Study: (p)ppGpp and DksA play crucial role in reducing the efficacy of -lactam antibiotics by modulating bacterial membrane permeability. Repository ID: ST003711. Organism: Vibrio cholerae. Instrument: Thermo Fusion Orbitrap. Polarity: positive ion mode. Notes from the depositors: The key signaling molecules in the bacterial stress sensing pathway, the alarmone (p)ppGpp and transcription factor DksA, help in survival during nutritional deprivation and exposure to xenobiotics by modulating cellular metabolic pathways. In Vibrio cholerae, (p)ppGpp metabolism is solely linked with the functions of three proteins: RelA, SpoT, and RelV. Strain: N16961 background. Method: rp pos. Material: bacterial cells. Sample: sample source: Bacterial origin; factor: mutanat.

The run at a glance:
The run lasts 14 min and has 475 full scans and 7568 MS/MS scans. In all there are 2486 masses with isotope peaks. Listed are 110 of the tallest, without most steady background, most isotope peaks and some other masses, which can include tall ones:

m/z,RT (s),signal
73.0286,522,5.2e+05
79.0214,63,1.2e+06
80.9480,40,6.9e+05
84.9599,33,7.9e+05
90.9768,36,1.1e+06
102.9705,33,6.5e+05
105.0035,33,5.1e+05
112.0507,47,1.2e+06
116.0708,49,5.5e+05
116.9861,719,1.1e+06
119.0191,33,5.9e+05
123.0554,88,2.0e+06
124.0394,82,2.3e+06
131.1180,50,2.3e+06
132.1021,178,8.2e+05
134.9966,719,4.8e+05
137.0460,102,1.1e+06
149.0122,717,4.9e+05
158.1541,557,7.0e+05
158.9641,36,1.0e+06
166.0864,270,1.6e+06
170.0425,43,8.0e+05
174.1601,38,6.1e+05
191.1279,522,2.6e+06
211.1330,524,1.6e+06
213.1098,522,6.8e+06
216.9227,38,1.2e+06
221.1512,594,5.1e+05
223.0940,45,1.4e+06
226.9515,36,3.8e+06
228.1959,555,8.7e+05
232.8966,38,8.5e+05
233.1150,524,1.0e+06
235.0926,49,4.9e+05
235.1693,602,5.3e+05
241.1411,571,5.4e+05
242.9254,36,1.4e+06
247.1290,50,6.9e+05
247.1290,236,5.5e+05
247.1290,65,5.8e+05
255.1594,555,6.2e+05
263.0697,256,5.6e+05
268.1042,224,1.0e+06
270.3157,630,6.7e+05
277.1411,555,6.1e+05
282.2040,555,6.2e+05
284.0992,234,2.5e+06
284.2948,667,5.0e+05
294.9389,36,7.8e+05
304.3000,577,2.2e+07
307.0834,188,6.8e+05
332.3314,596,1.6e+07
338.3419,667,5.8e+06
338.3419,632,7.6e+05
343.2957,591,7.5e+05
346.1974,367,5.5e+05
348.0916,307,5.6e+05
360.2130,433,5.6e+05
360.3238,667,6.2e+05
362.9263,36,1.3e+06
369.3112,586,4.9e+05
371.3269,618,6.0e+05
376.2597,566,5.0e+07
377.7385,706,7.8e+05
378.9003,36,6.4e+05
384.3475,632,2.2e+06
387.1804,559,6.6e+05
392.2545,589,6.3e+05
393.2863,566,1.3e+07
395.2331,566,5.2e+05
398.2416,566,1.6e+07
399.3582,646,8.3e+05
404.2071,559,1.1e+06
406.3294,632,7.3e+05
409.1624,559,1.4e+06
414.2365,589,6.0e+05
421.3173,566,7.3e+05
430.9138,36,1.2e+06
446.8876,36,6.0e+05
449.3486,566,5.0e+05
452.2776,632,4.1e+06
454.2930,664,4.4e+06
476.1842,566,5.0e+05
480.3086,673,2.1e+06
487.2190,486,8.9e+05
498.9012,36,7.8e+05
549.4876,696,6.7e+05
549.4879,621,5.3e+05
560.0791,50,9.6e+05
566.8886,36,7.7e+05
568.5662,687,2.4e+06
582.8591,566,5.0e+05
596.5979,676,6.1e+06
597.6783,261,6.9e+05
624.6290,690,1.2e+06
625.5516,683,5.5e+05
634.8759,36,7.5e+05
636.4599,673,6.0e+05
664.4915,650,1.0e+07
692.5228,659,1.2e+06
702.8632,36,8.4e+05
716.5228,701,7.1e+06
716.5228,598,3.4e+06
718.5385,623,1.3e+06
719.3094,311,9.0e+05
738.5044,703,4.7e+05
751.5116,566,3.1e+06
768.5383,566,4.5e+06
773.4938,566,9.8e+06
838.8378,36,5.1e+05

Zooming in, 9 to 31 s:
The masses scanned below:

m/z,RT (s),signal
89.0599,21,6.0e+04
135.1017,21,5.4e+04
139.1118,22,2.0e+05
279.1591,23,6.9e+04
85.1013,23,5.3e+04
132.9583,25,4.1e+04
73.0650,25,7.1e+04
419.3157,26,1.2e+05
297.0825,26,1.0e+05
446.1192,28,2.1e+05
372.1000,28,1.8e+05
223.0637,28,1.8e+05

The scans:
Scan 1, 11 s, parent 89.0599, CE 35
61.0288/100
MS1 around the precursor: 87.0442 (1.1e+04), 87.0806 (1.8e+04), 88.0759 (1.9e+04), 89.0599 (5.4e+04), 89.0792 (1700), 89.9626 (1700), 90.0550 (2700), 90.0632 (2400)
C4H9O2+; most likely C4H8O2 as [M+H]+. No structure assigned.
Structure candidates for C4H8O2 [M+H]+, most likely first: Ethyl acetate, CCOC(C)=O, p=0.36 | Isopropyl formate, CC(C)OC=O, p=0.07 | 1,3-Dioxane, C1COCOC1, p=0.04 | other, p=0.53
Peak assignments: m/z 61.0288 C2H5O2+ (C2H4 lost)

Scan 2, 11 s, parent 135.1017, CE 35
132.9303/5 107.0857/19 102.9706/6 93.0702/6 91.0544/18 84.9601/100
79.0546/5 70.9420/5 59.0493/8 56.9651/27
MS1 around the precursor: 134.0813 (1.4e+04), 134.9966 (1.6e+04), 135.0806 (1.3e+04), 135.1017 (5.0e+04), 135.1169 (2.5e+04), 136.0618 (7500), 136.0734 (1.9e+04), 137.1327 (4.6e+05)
Tentative composition C6H15O3+. Some main peaks are unassigned, so the spectrum may be mixed. The spectrum may be mixed.

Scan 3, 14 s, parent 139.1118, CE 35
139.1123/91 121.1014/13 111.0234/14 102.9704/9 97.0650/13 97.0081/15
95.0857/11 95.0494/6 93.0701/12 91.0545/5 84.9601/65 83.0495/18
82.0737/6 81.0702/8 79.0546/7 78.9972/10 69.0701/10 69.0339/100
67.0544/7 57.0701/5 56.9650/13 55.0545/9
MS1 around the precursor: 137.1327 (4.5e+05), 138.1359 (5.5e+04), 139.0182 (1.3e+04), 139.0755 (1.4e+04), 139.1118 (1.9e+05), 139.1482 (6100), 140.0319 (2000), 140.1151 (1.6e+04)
C9H15O+; most likely C9H14O as [M+H]+. No structure assigned.
Structure candidates for C9H14O [M+H]+, most likely first: Isophorone, CC1=CC(=O)CC(C)(C)C1, p=0.49 | 3,4,5-trimethylcyclohex-2-en-1-one, CC1=CC(=O)CC(C)C1C, p=0.09 | 3,5-dimethylcyclohept-2-en-1-one, CC1=CC(=O)CCC(C)C1, p=0.05 | 5-ethyl-3-methylcyclohex-2-en-1-one, CCC1CC(=O)C=C(C)C1, p=0.05 | other, p=0.32
Peak assignments: m/z 55.0545 C4H7+ (C5H8O lost) | m/z 57.0701 C4H9+ (C5H6O lost) | m/z 67.0544 C5H7+ (C4H8O lost) | m/z 69.0339 C4H5O+ (C5H10 lost) | m/z 69.0701 C5H9+ (C4H6O lost) | m/z 79.0546 C6H7+ (C3H8O lost) | m/z 81.0702 C6H9+ (C3H6O lost) | m/z 83.0495 C5H7O+ (C4H8 lost) | m/z 91.0545 C7H7+ | m/z 93.0701 C7H9+ (C2H6O lost) | m/z 95.0494 C6H7O+ (C3H8 lost) | m/z 95.0857 C7H11+ (C2H4O lost) | m/z 97.0650 C6H9O+ (C3H6 lost) | m/z 121.1014 C9H13+ (H2O lost) | m/z 139.1123 C9H15O+ (precursor)

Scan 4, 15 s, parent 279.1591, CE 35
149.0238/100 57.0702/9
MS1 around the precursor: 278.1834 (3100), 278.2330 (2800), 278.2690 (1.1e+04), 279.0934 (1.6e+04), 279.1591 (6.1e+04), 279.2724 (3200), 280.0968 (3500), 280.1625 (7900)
Likely Dibutyl phthalate, CCCCOC(=O)c1ccccc1C(=O)OCCCC or a close isomer (C16H22O4, [M+H]+).
Peak assignments: m/z 57.0702 C4H9+ | m/z 149.0238 C8H5O3+

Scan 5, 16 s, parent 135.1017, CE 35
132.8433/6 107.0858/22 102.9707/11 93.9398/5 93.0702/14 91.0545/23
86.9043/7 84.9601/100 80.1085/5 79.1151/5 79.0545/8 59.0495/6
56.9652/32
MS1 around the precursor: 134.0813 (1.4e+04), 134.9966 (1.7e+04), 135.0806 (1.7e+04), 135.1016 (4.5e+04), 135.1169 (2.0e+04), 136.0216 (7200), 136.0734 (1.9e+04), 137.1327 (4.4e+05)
Tentative composition C6H15O3+. Some main peaks are unassigned, so the spectrum may be mixed. The spectrum may be mixed.

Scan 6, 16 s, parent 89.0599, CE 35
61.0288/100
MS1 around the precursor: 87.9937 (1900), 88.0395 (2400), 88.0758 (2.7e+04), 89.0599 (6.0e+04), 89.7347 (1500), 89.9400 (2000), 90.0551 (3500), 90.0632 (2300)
C4H9O2+; most likely C4H8O2 as [M+H]+. No structure assigned. This scan alone may not settle the call.
Structure candidates for C4H8O2 [M+H]+, most likely first: Ethyl acetate, CCOC(C)=O, p=0.47 | Isopropyl formate, CC(C)OC=O, p=0.07 | other, p=0.46
Peak assignments: m/z 61.0288 C2H5O2+ (C2H4 lost)

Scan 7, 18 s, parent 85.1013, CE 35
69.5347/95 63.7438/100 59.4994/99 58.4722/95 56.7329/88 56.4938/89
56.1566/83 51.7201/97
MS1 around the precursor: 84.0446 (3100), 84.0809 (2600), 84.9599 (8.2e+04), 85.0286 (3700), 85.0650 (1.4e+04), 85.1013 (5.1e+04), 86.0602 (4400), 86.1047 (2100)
Composition C6H13+; not identified further. This scan alone may not settle the call. Some main peaks are unassigned, so the spectrum may be mixed. The spectrum may be mixed.

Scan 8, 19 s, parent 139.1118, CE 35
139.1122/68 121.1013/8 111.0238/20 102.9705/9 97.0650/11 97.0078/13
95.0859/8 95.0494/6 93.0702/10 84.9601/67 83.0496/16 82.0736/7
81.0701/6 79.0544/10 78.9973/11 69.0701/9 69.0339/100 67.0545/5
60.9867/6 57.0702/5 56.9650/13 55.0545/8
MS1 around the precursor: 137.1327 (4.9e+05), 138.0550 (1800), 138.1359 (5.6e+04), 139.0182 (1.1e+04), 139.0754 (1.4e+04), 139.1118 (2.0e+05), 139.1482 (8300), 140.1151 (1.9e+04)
C9H15O+; most likely C9H14O as [M+H]+. No structure assigned. Class: Organooxygen compounds.
Structure candidates for C9H14O [M+H]+, most likely first: Isophorone, CC1=CC(=O)CC(C)(C)C1, p=0.49 | 3,4,5-trimethylcyclohex-2-en-1-one, CC1=CC(=O)CC(C)C1C, p=0.09 | 3,5-dimethylcyclohept-2-en-1-one, CC1=CC(=O)CCC(C)C1, p=0.05 | 5-ethyl-3-methylcyclohex-2-en-1-one, CCC1CC(=O)C=C(C)C1, p=0.05 | other, p=0.32
Peak assignments: m/z 55.0545 C4H7+ (C5H8O lost) | m/z 57.0702 C4H9+ (C5H6O lost) | m/z 67.0545 C5H7+ (C4H8O lost) | m/z 69.0339 C4H5O+ (C5H10 lost) | m/z 69.0701 C5H9+ (C4H6O lost) | m/z 79.0544 C6H7+ (C3H8O lost) | m/z 81.0701 C6H9+ (C3H6O lost) | m/z 83.0496 C5H7O+ (C4H8 lost) | m/z 93.0702 C7H9+ (C2H6O lost) | m/z 95.0494 C6H7O+ (C3H8 lost) | m/z 95.0859 C7H11+ (C2H4O lost) | m/z 97.0650 C6H9O+ (C3H6 lost) | m/z 121.1013 C9H13+ (H2O lost) | m/z 139.1122 C9H15O+ (precursor)

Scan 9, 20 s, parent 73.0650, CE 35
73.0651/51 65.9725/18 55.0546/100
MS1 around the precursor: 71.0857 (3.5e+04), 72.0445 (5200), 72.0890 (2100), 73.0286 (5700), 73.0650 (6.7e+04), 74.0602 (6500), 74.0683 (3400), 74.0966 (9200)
Composition C4H9O+; not identified further.
Structure candidates for C4H8O [M+H]+, most likely first: 2-methylpropanal, CC(C)C=O, p=0.14 | Butanone, CCC(C)=O, p=0.07 | other, p=0.79
Peak assignments: m/z 55.0546 C4H7+ (H2O lost) | m/z 73.0651 C4H9O+ (precursor)

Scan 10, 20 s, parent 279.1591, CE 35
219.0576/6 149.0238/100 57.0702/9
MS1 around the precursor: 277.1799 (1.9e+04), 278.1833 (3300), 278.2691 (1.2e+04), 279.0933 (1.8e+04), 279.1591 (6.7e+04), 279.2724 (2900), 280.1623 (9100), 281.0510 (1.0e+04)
Likely Dibutyl phthalate, CCCCOC(=O)c1ccccc1C(=O)OCCCC or a close isomer (C16H22O4, [M+H]+).
Peak assignments: m/z 57.0702 C4H9+ | m/z 149.0238 C8H5O3+

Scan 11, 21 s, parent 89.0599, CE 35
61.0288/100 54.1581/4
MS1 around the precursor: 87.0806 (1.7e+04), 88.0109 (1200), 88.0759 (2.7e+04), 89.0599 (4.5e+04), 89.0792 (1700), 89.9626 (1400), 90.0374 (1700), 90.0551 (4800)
Composition C4H9O2+; not identified further.
Peak assignments: m/z 61.0288 C2H5O2+ (C2H4 lost)

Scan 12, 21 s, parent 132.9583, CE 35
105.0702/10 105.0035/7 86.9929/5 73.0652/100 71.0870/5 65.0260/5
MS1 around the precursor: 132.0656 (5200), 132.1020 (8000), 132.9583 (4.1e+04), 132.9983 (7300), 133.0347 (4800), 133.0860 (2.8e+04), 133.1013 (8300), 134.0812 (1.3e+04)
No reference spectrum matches. Formula: undetermined. The spectrum may be mixed.

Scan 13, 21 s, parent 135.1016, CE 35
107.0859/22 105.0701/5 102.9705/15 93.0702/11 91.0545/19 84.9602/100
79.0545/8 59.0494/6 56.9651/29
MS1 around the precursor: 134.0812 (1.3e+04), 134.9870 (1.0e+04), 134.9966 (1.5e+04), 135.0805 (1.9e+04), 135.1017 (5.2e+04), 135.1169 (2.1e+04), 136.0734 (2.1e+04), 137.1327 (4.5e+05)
Tentative composition C6H15O3+. Some main peaks are unassigned, so the spectrum may be mixed. The spectrum may be mixed.

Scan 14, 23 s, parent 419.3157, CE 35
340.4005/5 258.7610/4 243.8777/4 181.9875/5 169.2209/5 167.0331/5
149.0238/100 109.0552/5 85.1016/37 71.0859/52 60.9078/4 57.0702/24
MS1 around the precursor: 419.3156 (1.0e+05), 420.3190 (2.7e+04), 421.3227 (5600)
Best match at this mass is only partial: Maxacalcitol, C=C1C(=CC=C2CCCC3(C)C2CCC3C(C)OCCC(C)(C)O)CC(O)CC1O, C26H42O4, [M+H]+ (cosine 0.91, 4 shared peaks). Formula candidates: C26H43O4+ 0.89. Top candidate: [M+H]+ of C26H42O4. Under C26H43O4+: fragment formulas: 149.0238 C8H5O3+, 85.1016 C6H13+, 71.0859 C5H11+, 57.0702 C4H9+.

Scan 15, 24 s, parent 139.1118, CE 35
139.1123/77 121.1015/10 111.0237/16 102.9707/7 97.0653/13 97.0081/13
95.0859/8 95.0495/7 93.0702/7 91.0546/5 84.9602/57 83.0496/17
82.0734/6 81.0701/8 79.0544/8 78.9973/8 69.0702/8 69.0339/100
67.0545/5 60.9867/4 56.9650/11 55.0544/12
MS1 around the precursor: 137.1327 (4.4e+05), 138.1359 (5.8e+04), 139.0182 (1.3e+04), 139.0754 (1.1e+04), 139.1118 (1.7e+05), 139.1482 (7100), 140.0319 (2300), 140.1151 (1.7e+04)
C9H15O+; most likely C9H14O as [M+H]+. No structure assigned. Class: Organooxygen compounds.
Structure candidates for C9H14O [M+H]+, most likely first: Isophorone, CC1=CC(=O)CC(C)(C)C1, p=0.49 | 3,4,5-trimethylcyclohex-2-en-1-one, CC1=CC(=O)CC(C)C1C, p=0.09 | 3,5-dimethylcyclohept-2-en-1-one, CC1=CC(=O)CCC(C)C1, p=0.05 | 5-ethyl-3-methylcyclohex-2-en-1-one, CCC1CC(=O)C=C(C)C1, p=0.05 | other, p=0.32
Peak assignments: m/z 55.0544 C4H7+ (C5H8O lost) | m/z 67.0545 C5H7+ (C4H8O lost) | m/z 69.0339 C4H5O+ (C5H10 lost) | m/z 69.0702 C5H9+ (C4H6O lost) | m/z 79.0544 C6H7+ (C3H8O lost) | m/z 81.0701 C6H9+ (C3H6O lost) | m/z 83.0496 C5H7O+ (C4H8 lost) | m/z 91.0546 C7H7+ | m/z 93.0702 C7H9+ (C2H6O lost) | m/z 95.0495 C6H7O+ (C3H8 lost) | m/z 95.0859 C7H11+ (C2H4O lost) | m/z 97.0653 C6H9O+ (C3H6 lost) | m/z 121.1015 C9H13+ (H2O lost) | m/z 139.1123 C9H15O+ (precursor)

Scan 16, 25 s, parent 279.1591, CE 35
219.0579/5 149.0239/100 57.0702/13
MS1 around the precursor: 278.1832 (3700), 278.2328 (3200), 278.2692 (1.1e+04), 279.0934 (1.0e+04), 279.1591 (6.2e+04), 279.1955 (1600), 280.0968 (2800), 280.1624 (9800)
Likely Dibutyl phthalate, CCCCOC(=O)c1ccccc1C(=O)OCCCC or a close isomer (C16H22O4, [M+H]+). Class: Benzene and substituted derivatives.
Peak assignments: m/z 57.0702 C4H9+ | m/z 149.0239 C8H5O3+

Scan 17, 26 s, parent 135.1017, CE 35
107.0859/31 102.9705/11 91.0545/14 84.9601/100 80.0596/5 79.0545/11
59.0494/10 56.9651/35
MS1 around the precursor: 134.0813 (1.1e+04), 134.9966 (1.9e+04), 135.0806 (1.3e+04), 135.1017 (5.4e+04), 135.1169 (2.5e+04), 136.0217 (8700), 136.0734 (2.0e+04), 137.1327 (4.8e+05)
Tentative composition C6H15O3+. Some main peaks are unassigned, so the spectrum may be mixed. The spectrum may be mixed.

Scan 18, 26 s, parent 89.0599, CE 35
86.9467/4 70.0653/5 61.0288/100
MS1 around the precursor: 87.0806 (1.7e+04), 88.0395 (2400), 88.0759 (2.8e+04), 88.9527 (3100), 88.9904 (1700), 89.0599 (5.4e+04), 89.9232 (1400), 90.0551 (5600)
C4H9O2+; most likely C4H8O2 as [M+H]+. No structure assigned.
Structure candidates for C4H8O2 [M+H]+, most likely first: Ethyl acetate, CCOC(C)=O, p=0.32 | Isopropyl formate, CC(C)OC=O, p=0.08 | 1,3-Dioxane, C1COCOC1, p=0.03 | other, p=0.57
Peak assignments: m/z 61.0288 C2H5O2+ (C2H4 lost)

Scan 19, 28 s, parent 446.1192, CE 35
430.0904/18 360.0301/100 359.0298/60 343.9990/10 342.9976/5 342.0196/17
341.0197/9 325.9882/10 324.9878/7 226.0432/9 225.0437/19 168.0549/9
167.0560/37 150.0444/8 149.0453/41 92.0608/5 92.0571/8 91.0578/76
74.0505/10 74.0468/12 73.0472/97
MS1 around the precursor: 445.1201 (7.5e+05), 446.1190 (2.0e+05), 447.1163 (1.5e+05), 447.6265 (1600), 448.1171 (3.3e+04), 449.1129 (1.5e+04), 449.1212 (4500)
Reads as siloxane background ion.

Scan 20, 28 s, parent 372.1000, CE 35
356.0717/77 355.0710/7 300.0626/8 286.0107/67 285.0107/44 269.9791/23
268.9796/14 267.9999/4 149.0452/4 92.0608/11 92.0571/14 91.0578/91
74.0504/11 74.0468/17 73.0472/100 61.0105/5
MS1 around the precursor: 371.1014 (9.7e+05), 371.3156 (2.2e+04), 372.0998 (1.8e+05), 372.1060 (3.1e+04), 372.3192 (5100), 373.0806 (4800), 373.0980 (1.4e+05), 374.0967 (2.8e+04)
Reads as metal adduct ion. This scan alone may not settle the call.

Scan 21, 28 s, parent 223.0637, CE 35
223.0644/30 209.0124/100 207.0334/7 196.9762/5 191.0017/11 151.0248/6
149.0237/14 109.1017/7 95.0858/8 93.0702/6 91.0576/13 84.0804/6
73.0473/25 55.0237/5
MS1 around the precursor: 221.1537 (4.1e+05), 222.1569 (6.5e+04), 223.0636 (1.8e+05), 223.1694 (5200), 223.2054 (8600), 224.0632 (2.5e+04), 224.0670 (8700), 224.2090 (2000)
Reads as metal adduct ion.

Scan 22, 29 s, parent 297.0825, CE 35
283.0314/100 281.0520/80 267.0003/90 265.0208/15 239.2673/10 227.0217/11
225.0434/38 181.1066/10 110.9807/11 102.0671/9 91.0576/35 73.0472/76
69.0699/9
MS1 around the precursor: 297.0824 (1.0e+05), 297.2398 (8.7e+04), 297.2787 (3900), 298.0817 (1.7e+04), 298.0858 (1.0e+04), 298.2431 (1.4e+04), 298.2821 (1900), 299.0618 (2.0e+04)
Likely iron adduct ion: FeC10H25O4S+.

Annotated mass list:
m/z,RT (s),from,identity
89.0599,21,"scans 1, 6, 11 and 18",probably C4H8O2 [M+H]+
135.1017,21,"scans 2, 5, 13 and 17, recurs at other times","tentatively C6H15O3+ (the spectrum may be mixed) (perhaps background, or a peak's tail)"
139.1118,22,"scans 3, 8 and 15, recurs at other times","probably C9H14O [M+H]+ (perhaps background, or a peak's tail)"
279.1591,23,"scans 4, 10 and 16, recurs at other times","likely Dibutyl phthalate or an isomer, C16H22O4 [M+H]+, usually a lab contaminant (perhaps background, or a peak's tail)"
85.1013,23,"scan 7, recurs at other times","probably C6H13+ (the spectrum may be mixed) (perhaps background, or a peak's tail)"
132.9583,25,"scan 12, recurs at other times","unlabelled (perhaps background, or a peak's tail)"
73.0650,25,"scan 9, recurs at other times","C4H9O+ (perhaps background, or a peak's tail)"
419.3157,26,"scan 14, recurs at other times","unlabelled (perhaps background, or a peak's tail)"
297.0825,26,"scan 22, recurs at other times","probably an iron adduct ion (perhaps background, or a peak's tail)"
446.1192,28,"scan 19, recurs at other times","probably a siloxane background ion (perhaps background, or a peak's tail)"
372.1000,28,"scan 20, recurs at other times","probably a metal adduct ion (perhaps background, or a peak's tail)"
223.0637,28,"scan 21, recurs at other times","probably a metal adduct ion (perhaps background, or a peak's tail)"